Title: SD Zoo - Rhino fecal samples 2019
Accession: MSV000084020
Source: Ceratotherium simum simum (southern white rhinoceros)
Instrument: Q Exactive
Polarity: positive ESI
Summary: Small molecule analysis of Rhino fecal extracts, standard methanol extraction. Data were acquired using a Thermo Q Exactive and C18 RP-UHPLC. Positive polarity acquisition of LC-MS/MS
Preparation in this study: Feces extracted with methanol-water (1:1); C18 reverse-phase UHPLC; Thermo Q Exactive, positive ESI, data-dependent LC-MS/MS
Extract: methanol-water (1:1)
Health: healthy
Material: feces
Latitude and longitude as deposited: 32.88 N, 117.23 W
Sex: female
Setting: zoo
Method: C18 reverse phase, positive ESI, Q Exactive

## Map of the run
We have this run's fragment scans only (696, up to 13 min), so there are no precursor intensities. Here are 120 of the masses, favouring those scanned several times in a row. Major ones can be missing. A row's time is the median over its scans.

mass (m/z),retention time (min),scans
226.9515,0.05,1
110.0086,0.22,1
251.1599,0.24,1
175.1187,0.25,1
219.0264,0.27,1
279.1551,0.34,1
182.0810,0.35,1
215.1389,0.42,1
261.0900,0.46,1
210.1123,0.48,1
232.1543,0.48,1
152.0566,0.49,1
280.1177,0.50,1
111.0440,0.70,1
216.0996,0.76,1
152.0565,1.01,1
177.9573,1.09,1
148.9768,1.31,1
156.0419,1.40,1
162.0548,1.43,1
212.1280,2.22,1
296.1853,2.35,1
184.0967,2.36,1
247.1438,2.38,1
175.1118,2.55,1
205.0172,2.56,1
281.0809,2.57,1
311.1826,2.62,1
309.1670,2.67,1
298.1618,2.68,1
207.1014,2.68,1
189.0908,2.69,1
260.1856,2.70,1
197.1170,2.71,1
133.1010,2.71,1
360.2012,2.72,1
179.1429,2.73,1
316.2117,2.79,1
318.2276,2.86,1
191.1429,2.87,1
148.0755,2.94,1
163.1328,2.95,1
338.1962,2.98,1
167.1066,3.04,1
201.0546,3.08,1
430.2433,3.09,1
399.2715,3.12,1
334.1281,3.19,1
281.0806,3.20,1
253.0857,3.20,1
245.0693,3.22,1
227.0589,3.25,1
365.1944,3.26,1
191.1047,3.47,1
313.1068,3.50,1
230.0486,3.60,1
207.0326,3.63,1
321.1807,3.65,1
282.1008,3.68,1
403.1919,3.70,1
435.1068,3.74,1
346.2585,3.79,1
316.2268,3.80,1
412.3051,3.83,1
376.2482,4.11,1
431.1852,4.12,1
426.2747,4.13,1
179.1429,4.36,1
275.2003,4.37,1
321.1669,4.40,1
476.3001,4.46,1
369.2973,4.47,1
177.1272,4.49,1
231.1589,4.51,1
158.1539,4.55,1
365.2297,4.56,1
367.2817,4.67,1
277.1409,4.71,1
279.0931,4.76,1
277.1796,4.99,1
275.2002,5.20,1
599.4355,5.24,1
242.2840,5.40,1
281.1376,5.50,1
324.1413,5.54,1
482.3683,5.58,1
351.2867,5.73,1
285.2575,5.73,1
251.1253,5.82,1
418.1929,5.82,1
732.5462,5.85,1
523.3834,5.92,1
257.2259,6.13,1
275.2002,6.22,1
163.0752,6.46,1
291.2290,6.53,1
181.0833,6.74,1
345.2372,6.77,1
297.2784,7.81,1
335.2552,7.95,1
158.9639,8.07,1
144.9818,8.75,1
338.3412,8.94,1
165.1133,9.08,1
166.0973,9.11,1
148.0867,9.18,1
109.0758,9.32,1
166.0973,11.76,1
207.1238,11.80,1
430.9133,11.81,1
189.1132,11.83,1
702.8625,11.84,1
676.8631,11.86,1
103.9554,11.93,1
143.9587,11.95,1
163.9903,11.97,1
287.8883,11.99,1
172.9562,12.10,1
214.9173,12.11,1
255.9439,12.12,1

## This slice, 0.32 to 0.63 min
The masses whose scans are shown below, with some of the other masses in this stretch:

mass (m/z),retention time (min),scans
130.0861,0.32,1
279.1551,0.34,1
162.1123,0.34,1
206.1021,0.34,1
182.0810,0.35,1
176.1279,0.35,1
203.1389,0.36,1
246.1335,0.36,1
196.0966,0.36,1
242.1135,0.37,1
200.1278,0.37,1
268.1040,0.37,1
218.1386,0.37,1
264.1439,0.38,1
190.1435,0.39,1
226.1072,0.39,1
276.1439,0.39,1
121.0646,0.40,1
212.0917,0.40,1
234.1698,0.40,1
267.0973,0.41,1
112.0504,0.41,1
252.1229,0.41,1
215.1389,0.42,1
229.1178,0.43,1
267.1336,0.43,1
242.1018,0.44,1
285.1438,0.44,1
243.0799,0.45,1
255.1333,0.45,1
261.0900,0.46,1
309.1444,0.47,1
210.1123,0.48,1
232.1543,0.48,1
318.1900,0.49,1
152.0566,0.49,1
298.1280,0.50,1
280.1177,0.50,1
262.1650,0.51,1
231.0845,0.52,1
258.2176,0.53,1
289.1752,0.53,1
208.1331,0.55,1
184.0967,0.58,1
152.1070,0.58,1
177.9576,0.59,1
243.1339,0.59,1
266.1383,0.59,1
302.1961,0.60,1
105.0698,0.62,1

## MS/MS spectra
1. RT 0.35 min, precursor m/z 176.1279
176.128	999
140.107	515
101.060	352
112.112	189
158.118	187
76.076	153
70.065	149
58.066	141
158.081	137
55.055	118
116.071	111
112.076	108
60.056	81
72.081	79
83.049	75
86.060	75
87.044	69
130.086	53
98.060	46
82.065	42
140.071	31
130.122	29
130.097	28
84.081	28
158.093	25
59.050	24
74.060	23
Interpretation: [M+H]+ of C8H17NO3; best candidate, uncertain: 5-(2-hydroxypropylamino)pentanoic acid, CC(O)CNCCCCC(=O)O.
Peak assignments:
55.055 C4H7+
58.066 C3H8N+
59.050 C3H7O+
70.065 C4H8N+
72.081 C4H10N+
74.060 C3H8NO+
76.076 C3H10NO+
82.065 C5H8N+
83.049 C5H7O+
84.081 C5H10N+ (C3H8O3 lost)
86.060 C4H8NO+ (C4H10O2 lost)
87.044 C4H7O2+ (C4H11NO lost)
98.060 C5H8NO+
101.060 C5H9O2+ (C3H9NO lost)
112.076 C6H10NO+
112.112 C7H14N+ (CH2O2 + H2O lost)
116.071 C5H10NO2+ (C3H8O lost)
130.086 C6H12NO2+ (C2H6O lost)
130.122 C7H16NO+ (CH2O2 lost)
140.107 C8H14NO+ (2 H2O lost)
158.118 C8H16NO2+ (H2O lost)
176.128 C8H18NO3+ (precursor)
Possible structures for C8H17NO3 [M+H]+ (probability):
5-(2-hydroxypropylamino)pentanoic acid, CC(O)CNCCCCC(=O)O 0.61
5-(3-hydroxypropylamino)pentanoic acid, O=C(O)CCCCNCCCO 0.09
something else 0.30

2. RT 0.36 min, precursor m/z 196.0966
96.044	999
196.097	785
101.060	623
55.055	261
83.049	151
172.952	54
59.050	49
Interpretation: Composition C10H14NO3+; not identified further.
Peak assignments:
55.055 C4H7+
59.050 C3H7O+
83.049 C5H7O+
96.044 C5H6NO+
101.060 C5H9O2+ (C5H5NO lost)
196.097 C10H14NO3+ (precursor)

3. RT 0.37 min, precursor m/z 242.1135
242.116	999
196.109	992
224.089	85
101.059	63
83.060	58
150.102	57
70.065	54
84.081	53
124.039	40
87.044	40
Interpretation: Precursor loses CH2O2 to 196.109. By mass alone: 150.102 C8H12N3+, 101.059 C5H9O2+, 84.081 C5H10N+, 83.060 C4H7N2+, 70.065 C4H8N+. No confident formula. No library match.

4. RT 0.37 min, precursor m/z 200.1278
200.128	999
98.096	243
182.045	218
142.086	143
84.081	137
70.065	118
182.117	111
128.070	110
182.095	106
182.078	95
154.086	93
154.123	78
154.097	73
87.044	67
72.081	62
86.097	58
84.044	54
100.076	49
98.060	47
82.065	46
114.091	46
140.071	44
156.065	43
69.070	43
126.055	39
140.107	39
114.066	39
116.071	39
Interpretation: Composition C10H18NO3+; not identified further.
Peak assignments:
69.070 C5H9+
70.065 C4H8N+
72.081 C4H10N+
82.065 C5H8N+
84.044 C4H6NO+
84.081 C5H10N+
86.097 C5H12N+
87.044 C4H7O2+
98.060 C5H8NO+
98.096 C6H12N+
100.076 C5H10NO+
114.091 C6H12NO+ (C4H6O2 lost)
116.071 C5H10NO2+ (C5H8O lost)
126.055 C6H8NO2+ (C4H10O lost)
128.070 C6H10NO2+ (C4H8O lost)
140.071 C7H10NO2+ (C3H8O lost)
140.107 C8H14NO+ (C2H4O2 lost)
142.086 C7H12NO2+ (C3H6O lost)
154.086 C8H12NO2+ (C2H6O lost)
154.123 C9H16NO+ (CH2O2 lost)
156.065 C7H10NO3+ (C3H8 lost)
182.117 C10H16NO2+ (H2O lost)
200.128 C10H18NO3+ (precursor)

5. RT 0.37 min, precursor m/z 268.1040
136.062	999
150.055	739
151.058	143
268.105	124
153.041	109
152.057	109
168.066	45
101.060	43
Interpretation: Likely Adenosine, Nc1ncnc2c1ncn2C1OC(CO)C(O)C1O (C10H13N5O4, [M+H]+). Likely class: Purine nucleosides.
Peak assignments:
101.060 C5H9O2+
136.062 C5H6N5+ protonated adenine
150.055 C8H8NO2+
153.041 C5H5N4O2+
168.066 C8H10NO3+
268.105 C10H14N5O4+ (precursor)
Possible structures for C10H13N5O4 [M+H]+ (probability):
Adenosine, Nc1ncnc2c1ncn2C1OC(CO)C(O)C1O 0.75
something else 0.25

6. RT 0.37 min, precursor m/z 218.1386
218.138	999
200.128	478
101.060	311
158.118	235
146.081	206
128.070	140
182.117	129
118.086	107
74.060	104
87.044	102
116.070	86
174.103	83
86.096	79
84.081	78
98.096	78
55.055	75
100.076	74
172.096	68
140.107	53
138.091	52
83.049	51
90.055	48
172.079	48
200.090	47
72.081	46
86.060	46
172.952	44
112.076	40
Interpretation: Composition C10H20NO4+; not identified further.
Peak assignments:
55.055 C4H7+
72.081 C4H10N+
74.060 C3H8NO+
83.049 C5H7O+
84.081 C5H10N+
86.060 C4H8NO+
86.096 C5H12N+
87.044 C4H7O2+
90.055 C3H8NO2+
98.096 C6H12N+
100.076 C5H10NO+
101.060 C5H9O2+
112.076 C6H10NO+
116.070 C5H10NO2+
118.086 C5H12NO2+
128.070 C6H10NO2+ (C4H10O2 lost)
138.091 C8H12NO+
140.107 C8H14NO+ (C2H6O3 lost)
146.081 C6H12NO3+ (C4H8O lost)
158.118 C8H16NO2+ (C2H4O2 lost)
172.096 C8H14NO3+ (C2H6O lost)
182.117 C10H16NO2+ (2 H2O lost)
200.128 C10H18NO3+ (H2O lost)
218.138 C10H20NO4+ (precursor)

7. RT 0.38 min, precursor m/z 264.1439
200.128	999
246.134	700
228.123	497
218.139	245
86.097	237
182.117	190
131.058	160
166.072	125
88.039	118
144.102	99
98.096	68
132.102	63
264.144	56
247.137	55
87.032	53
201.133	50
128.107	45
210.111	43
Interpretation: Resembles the [M+H]+ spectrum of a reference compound (CC(C)CC(NC(C=O)C(O)C(O)C(O)CO)C(=O)O, m/z 294.1547); the precursor differs by -CH2O. Ion C11H22NO6+, neutral C11H21NO6. Treat the relationship as a lead only.
Peak assignments:
86.097 C5H12N+
88.039 C3H6NO2+
98.096 C6H12N+
128.107 C7H14NO+
132.102 C6H14NO2+
144.102 C7H14NO2+
182.117 C10H16NO2+
200.128 C10H18NO3+ (CH2O2 + H2O lost)
218.139 C10H20NO4+ (CH2O2 lost)
228.123 C11H18NO4+ (2 H2O lost)
246.134 C11H20NO5+ (H2O lost)
264.144 C11H22NO6+ (precursor)

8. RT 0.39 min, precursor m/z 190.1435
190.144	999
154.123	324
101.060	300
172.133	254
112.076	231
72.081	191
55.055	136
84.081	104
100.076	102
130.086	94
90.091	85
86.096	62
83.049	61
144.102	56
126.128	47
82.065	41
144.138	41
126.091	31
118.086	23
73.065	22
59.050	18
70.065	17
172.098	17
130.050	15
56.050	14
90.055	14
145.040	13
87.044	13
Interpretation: C9H20NO3+; most likely C9H19NO3 as [M+H]+. No structure assigned.
Peak assignments:
55.055 C4H7+
56.050 C3H6N+
59.050 C3H7O+
70.065 C4H8N+
72.081 C4H10N+
73.065 C4H9O+
82.065 C5H8N+
83.049 C5H7O+
84.081 C5H10N+
86.096 C5H12N+
87.044 C4H7O2+
90.055 C3H8NO2+
90.091 C4H12NO+
100.076 C5H10NO+ (C4H10O2 lost)
101.060 C5H9O2+ (C4H11NO lost)
112.076 C6H10NO+
118.086 C5H12NO2+ (C4H8O lost)
126.091 C7H12NO+
126.128 C8H16N+ (CH2O2 + H2O lost)
130.086 C6H12NO2+ (C3H8O lost)
144.102 C7H14NO2+ (C2H6O lost)
144.138 C8H18NO+ (CH2O2 lost)
154.123 C9H16NO+ (2 H2O lost)
172.133 C9H18NO2+ (H2O lost)
190.144 C9H20NO3+ (precursor)
Possible structures for C9H19NO3 [M+H]+ (probability):
CC(O)C(C)NCCCCC(=O)O (in silico) 0.08
5-(4-hydroxybutylamino)pentanoic acid, O=C(O)CCCCNCCCCO 0.07
something else 0.85

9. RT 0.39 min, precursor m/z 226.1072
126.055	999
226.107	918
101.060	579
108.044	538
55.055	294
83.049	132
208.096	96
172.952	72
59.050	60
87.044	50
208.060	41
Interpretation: C11H16NO4+; most likely C11H15NO4 as [M+H]+. No structure assigned.
Peak assignments:
55.055 C4H7+
59.050 C3H7O+
83.049 C5H7O+
87.044 C4H7O2+
101.060 C5H9O2+
108.044 C6H6NO+
126.055 C6H8NO2+
208.096 C11H14NO3+ (H2O lost)
226.107 C11H16NO4+ (precursor)

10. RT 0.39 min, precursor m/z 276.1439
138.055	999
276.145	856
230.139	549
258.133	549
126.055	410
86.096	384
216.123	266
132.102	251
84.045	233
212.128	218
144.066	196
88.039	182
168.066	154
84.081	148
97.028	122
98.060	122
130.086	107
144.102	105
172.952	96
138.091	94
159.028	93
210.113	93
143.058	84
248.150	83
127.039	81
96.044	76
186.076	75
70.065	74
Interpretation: Composition C12H22NO6+; not identified further. Likely class: Carboxylic acids and derivatives.
Peak assignments:
70.065 C4H8N+
84.045 C4H6NO+
84.081 C5H10N+
86.096 C5H12N+
88.039 C3H6NO2+
96.044 C5H6NO+
97.028 C5H5O2+
98.060 C5H8NO+
126.055 C6H8NO2+
127.039 C6H7O3+
130.086 C6H12NO2+
132.102 C6H14NO2+
138.055 C7H8NO2+
138.091 C8H12NO+
144.066 C6H10NO3+
144.102 C7H14NO2+
159.028 C6H7O5+
186.076 C8H12NO4+ (C4H10O2 lost)
210.113 C11H16NO3+
212.128 C11H18NO3+ (CH2O2 + H2O lost)
216.123 C10H18NO4+ (C2H4O2 lost)
230.139 C11H20NO4+ (CH2O2 lost)
248.150 C11H22NO5+ (CO lost)
258.133 C12H20NO5+ (H2O lost)
276.145 C12H22NO6+ (precursor)
Possible structures for C12H23NO7 [M+H-H2O]+ (probability):
CC(C)CC(NC(C=O)C(O)C(O)C(O)CO)C(=O)O 0.25
CC(C)CC(NCC(=O)C(O)C(O)C(O)CO)C(=O)O 0.06
something else 0.69

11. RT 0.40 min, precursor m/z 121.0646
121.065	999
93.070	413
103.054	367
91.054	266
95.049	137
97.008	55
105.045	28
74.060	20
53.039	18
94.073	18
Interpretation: Composition C8H9O+; not identified further.
Peak assignments:
53.039 C4H5+ (C4H4O lost)
91.054 C7H7+ (CH2O lost)
93.070 C7H9+ (CO lost)
95.049 C6H7O+ (C2H2 lost)
103.054 C8H7+ (H2O lost)
121.065 C8H9O+ (precursor)

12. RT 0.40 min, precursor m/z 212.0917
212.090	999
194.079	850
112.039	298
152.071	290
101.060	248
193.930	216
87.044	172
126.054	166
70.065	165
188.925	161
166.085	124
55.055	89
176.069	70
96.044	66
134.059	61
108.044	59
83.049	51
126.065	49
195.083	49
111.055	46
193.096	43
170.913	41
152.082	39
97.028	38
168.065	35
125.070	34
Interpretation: C10H14NO4+; most likely C10H13NO4 as [M+H]+. No structure assigned.
Peak assignments:
55.055 C4H7+
70.065 C4H8N+
83.049 C5H7O+
87.044 C4H7O2+
96.044 C5H6NO+
97.028 C5H5O2+
101.060 C5H9O2+
108.044 C6H6NO+
112.039 C5H6NO2+
126.054 C6H8NO2+ (C4H6O2 lost)
134.059 C8H8NO+ (C2H6O3 lost)
152.071 C8H10NO2+ (C2H4O2 lost)
166.085 C9H12NO2+ (CH2O2 lost)
168.065 C8H10NO3+ (C2H4O lost)
212.090 C10H14NO4+ (precursor)
Possible structures for C10H13NO4 [M+H]+ (probability):
4-[2-formyl-5-(hydroxymethyl)pyrrol-1-yl]butanoic acid, O=Cc1ccc(CO)n1CCCC(=O)O 0.31
something else 0.69

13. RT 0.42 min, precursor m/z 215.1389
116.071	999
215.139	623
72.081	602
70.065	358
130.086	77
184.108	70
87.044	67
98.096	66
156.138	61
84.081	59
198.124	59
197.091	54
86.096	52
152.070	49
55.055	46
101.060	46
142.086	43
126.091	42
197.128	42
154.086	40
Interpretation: Tentative: Valylproline (C10H18N2O3, [M+H]+), C1CC(C(=O)O)N(C(=O)C(N)C(C)C)C1, or a close isomer. Class: Organic acids and derivatives / Carboxylic acids and derivatives.
Peak assignments:
55.055 C4H7+
70.065 C4H8N+
72.081 C4H10N+
84.081 C5H10N+
86.096 C5H12N+
116.071 C5H10NO2+ (C5H9NO lost)
215.139 C10H19N2O3+ (precursor)

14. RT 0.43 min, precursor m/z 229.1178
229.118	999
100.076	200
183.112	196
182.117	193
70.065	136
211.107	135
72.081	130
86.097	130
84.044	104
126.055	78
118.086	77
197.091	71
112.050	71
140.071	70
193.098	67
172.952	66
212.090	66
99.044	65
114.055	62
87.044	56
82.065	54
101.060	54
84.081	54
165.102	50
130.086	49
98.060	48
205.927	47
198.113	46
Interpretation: Comes out with scan 12, and the two masses fit one molecule, C10H13NO4, as [M+H]+ there and [M+NH4]+ here. The ion is then C10H17N2O4+.
Peak assignments:
70.065 C4H8N+
72.081 C4H10N+
82.065 C5H8N+
84.044 C4H6NO+
84.081 C5H10N+
86.097 C5H12N+
87.044 C4H7O2+
98.060 C5H8NO+
99.044 C5H7O2+
100.076 C5H10NO+
101.060 C5H9O2+
114.055 C5H8NO2+
118.086 C5H12NO2+
126.055 C6H8NO2+
130.086 C6H12NO2+ (C4H5NO2 lost)
140.071 C7H10NO2+ (C3H7NO2 lost)
165.102 C9H13N2O+ (CH2O2 + H2O lost)
183.112 C9H15N2O2+ (CH2O2 lost)
197.091 C9H13N2O3+ (CH4O lost)
211.107 C10H15N2O3+ (H2O lost)
229.118 C10H17N2O4+ (precursor)

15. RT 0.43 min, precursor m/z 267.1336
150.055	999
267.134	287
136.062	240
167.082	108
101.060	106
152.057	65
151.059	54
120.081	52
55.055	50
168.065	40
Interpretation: Composition C13H19N2O4+; not identified further. Another ion of the same compound would help confirm this.
Peak assignments:
55.055 C4H7+
101.060 C5H9O2+
120.081 C8H10N+
150.055 C8H8NO2+
167.082 C8H11N2O2+
168.065 C8H10NO3+ (C5H9NO lost)
267.134 C13H19N2O4+ (precursor)

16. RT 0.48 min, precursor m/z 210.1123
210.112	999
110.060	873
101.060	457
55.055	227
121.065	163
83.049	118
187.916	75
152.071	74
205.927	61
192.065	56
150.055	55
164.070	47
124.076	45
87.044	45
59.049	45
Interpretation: Composition C11H16NO3+; not identified further.
Peak assignments:
55.055 C4H7+
59.049 C3H7O+
83.049 C5H7O+
87.044 C4H7O2+
101.060 C5H9O2+
110.060 C6H8NO+
121.065 C8H9O+ (C3H7NO2 lost)
124.076 C7H10NO+ (C4H6O2 lost)
150.055 C8H8NO2+ (C3H8O lost)
152.071 C8H10NO2+ (C3H6O lost)
164.070 C9H10NO2+ (C2H6O lost)
210.112 C11H16NO3+ (precursor)
Possible structures for C11H15NO3 [M+H]+ (probability):
5-(4-methyl-2-oxo-1-pyridinyl)pentanoic acid, Cc1ccn(CCCCC(=O)O)c(=O)c1 0.06
5-(3-methyl-2-oxo-1-pyridinyl)pentanoic acid, Cc1cccn(CCCCC(=O)O)c1=O 0.04
something else 0.90

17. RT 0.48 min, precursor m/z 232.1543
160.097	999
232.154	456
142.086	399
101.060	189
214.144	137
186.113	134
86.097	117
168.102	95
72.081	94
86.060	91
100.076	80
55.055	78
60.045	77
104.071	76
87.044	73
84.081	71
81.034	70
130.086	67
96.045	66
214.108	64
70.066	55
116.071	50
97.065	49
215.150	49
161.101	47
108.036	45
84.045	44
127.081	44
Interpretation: Composition C11H22NO4+; not identified further.
Peak assignments:
55.055 C4H7+
60.045 C2H6NO+
70.066 C4H8N+
72.081 C4H10N+
81.034 C5H5O+
84.045 C4H6NO+
84.081 C5H10N+
86.060 C4H8NO+
86.097 C5H12N+
87.044 C4H7O2+
96.045 C5H6NO+
97.065 C6H9O+
100.076 C5H10NO+
101.060 C5H9O2+
104.071 C4H10NO2+
116.071 C5H10NO2+
130.086 C6H12NO2+
142.086 C7H12NO2+ (C4H10O2 lost)
160.097 C7H14NO3+ (C4H8O lost)
168.102 C9H14NO2+
186.113 C9H16NO3+ (C2H6O lost)
214.144 C11H20NO3+ (H2O lost)
232.154 C11H22NO4+ (precursor)

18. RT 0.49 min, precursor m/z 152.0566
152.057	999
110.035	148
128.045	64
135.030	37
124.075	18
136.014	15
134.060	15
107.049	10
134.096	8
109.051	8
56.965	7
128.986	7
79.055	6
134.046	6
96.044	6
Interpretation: Composition C5H6N5O+; not identified further. Likely class: Imidazopyrimidines.
Peak assignments:
109.051 C4H5N4+ (HNCO lost)
110.035 C4H4N3O+ (CH2N2 lost)
134.046 C5H4N5+ (H2O lost)
135.030 C5H3N4O+ (NH3 lost)
152.057 C5H6N5O+ (precursor)

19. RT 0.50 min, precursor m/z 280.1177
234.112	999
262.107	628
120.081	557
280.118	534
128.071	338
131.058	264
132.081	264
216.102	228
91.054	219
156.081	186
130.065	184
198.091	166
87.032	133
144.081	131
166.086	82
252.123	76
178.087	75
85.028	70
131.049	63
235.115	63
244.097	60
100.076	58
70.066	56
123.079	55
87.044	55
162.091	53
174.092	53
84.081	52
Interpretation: Composition C14H18NO5+; not identified further. Likely class: Carboxylic acids and derivatives.
Peak assignments:
70.066 C4H8N+
84.081 C5H10N+
85.028 C4H5O2+
87.044 C4H7O2+
91.054 C7H7+
100.076 C5H10NO+
120.081 C8H10N+
128.071 C6H10NO2+
130.065 C9H8N+
131.049 C9H7O+
132.081 C9H10N+
144.081 C10H10N+
156.081 C11H10N+
162.091 C10H12NO+
166.086 C9H12NO2+
174.092 C11H12NO+
178.087 C10H12NO2+
198.091 C13H12NO+
216.102 C13H14NO2+ (CH2O2 + H2O lost)
234.112 C13H16NO3+ (CH2O2 lost)
244.097 C14H14NO3+ (2 H2O lost)
252.123 C13H18NO4+ (CO lost)
262.107 C14H16NO4+ (H2O lost)
280.118 C14H18NO5+ (precursor)

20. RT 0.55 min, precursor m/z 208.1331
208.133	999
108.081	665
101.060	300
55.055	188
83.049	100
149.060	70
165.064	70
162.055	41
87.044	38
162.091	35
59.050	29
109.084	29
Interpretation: Composition C12H18NO2+; not identified further.
Peak assignments:
55.055 C4H7+
59.050 C3H7O+
83.049 C5H7O+
87.044 C4H7O2+
101.060 C5H9O2+
108.081 C7H10N+
149.060 C9H9O2+ (C3H9N lost)
162.091 C10H12NO+ (C2H6O lost)
208.133 C12H18NO2+ (precursor)

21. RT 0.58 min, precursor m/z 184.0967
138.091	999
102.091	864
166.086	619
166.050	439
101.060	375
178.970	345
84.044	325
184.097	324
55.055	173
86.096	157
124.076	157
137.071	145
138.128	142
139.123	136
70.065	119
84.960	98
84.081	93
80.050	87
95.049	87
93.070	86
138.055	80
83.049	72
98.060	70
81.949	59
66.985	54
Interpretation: Composition C9H14NO3+; not identified further.
Peak assignments:
55.055 C4H7+
70.065 C4H8N+
80.050 C5H6N+
83.049 C5H7O+
84.044 C4H6NO+
84.081 C5H10N+
86.096 C5H12N+ (C4H2O3 lost)
93.070 C7H9+ (C2H5NO3 lost)
95.049 C6H7O+ (C3H7NO2 lost)
98.060 C5H8NO+ (C4H6O2 lost)
101.060 C5H9O2+ (C4H5NO lost)
102.091 C5H12NO+ (C4H2O2 lost)
124.076 C7H10NO+ (C2H4O2 lost)
138.055 C7H8NO2+ (C2H6O lost)
138.091 C8H12NO+ (CH2O2 lost)
166.086 C9H12NO2+ (H2O lost)
184.097 C9H14NO3+ (precursor)

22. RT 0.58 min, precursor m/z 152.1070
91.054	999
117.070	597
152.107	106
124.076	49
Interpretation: Composition C9H14NO+; not identified further. Likely class: Benzene and substituted derivatives.
Peak assignments:
91.054 C7H7+ (C2H7NO lost)
117.070 C9H9+ (H2O + NH3 lost)
124.076 C7H10NO+ (C2H4 lost)
152.107 C9H14NO+ (precursor)

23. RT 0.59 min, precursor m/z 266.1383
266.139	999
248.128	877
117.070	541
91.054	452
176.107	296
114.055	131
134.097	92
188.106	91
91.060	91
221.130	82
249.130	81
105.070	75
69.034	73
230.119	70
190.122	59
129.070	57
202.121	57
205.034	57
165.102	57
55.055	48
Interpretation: Composition C14H20NO4+; not identified further.
Peak assignments:
55.055 C4H7+
69.034 C4H5O+
91.054 C7H7+
105.070 C8H9+
114.055 C5H8NO2+
117.070 C9H9+
129.070 C10H9+
134.097 C9H12N+
176.107 C11H14NO+ (C3H6O3 lost)
188.106 C12H14NO+ (C2H6O3 lost)
190.122 C12H16NO+ (C2H4O3 lost)
248.128 C14H18NO3+ (H2O lost)
266.139 C14H20NO4+ (precursor)

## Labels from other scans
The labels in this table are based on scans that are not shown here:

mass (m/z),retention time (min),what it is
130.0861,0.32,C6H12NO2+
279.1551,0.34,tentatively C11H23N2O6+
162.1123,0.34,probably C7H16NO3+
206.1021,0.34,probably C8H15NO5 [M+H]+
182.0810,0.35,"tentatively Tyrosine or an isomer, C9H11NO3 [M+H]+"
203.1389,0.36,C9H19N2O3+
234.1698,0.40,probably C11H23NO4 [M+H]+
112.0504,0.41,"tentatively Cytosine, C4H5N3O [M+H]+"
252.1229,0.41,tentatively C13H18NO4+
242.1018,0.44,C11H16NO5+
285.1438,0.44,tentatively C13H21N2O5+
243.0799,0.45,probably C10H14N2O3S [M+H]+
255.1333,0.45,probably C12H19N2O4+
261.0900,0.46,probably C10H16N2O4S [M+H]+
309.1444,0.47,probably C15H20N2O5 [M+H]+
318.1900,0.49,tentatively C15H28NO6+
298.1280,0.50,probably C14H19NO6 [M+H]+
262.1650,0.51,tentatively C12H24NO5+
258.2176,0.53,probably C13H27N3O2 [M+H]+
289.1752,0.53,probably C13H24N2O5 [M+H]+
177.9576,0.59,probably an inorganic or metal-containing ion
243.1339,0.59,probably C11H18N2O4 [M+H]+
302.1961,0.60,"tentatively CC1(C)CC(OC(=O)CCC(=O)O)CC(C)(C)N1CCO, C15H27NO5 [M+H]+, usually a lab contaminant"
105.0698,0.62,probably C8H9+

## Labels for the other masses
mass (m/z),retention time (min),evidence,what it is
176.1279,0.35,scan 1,"tentatively 5-(2-hydroxypropylamino)pentanoic acid, C8H17NO3 [M+H]+"
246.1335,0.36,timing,probably [M+H-H2O]+ of the molecule that gives 264.1439 (C11H21NO6)
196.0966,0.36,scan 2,C10H14NO3+
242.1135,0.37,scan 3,not assigned
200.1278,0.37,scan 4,C10H18NO3+
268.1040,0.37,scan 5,"likely Adenosine, C10H13N5O4 [M+H]+"
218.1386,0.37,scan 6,C10H20NO4+
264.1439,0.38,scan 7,probably C11H21NO6 [M+H]+
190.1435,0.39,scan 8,probably C9H19NO3 [M+H]+
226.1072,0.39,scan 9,probably C11H15NO4 [M+H]+
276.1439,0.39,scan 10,C12H22NO6+
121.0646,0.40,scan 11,C8H9O+
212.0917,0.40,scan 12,probably C10H13NO4 [M+H]+
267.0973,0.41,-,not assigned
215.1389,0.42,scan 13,"tentatively Valylproline or an isomer, C10H18N2O3 [M+H]+"
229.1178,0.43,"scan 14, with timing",probably [M+NH4]+ of the molecule that gives 212.0917 (C10H13NO4)
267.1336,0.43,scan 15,probably C13H19N2O4+
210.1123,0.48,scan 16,C11H16NO3+
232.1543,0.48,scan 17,C11H22NO4+
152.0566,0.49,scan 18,C5H6N5O+
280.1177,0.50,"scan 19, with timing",probably [M+H-H2O]+ of the molecule that gives 298.1280 (C14H19NO6)
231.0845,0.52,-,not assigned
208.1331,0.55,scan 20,C12H18NO2+
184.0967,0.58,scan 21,C9H14NO3+
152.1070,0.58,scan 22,C9H14NO+
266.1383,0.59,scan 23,C14H20NO4+

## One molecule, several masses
- At 0.38 min, 2 masses probably come from one molecule, C11H21NO6: 264.1439 [M+H]+ and 246.1335 [M+H-H2O]+.
- At 0.40 min, 2 masses probably come from one molecule, C10H13NO4: 212.0917 [M+H]+ and 229.1178 [M+NH4]+.
- At 0.50 min, 2 masses probably come from one molecule, C14H19NO6: 298.1280 [M+H]+ and 280.1177 [M+H-H2O]+.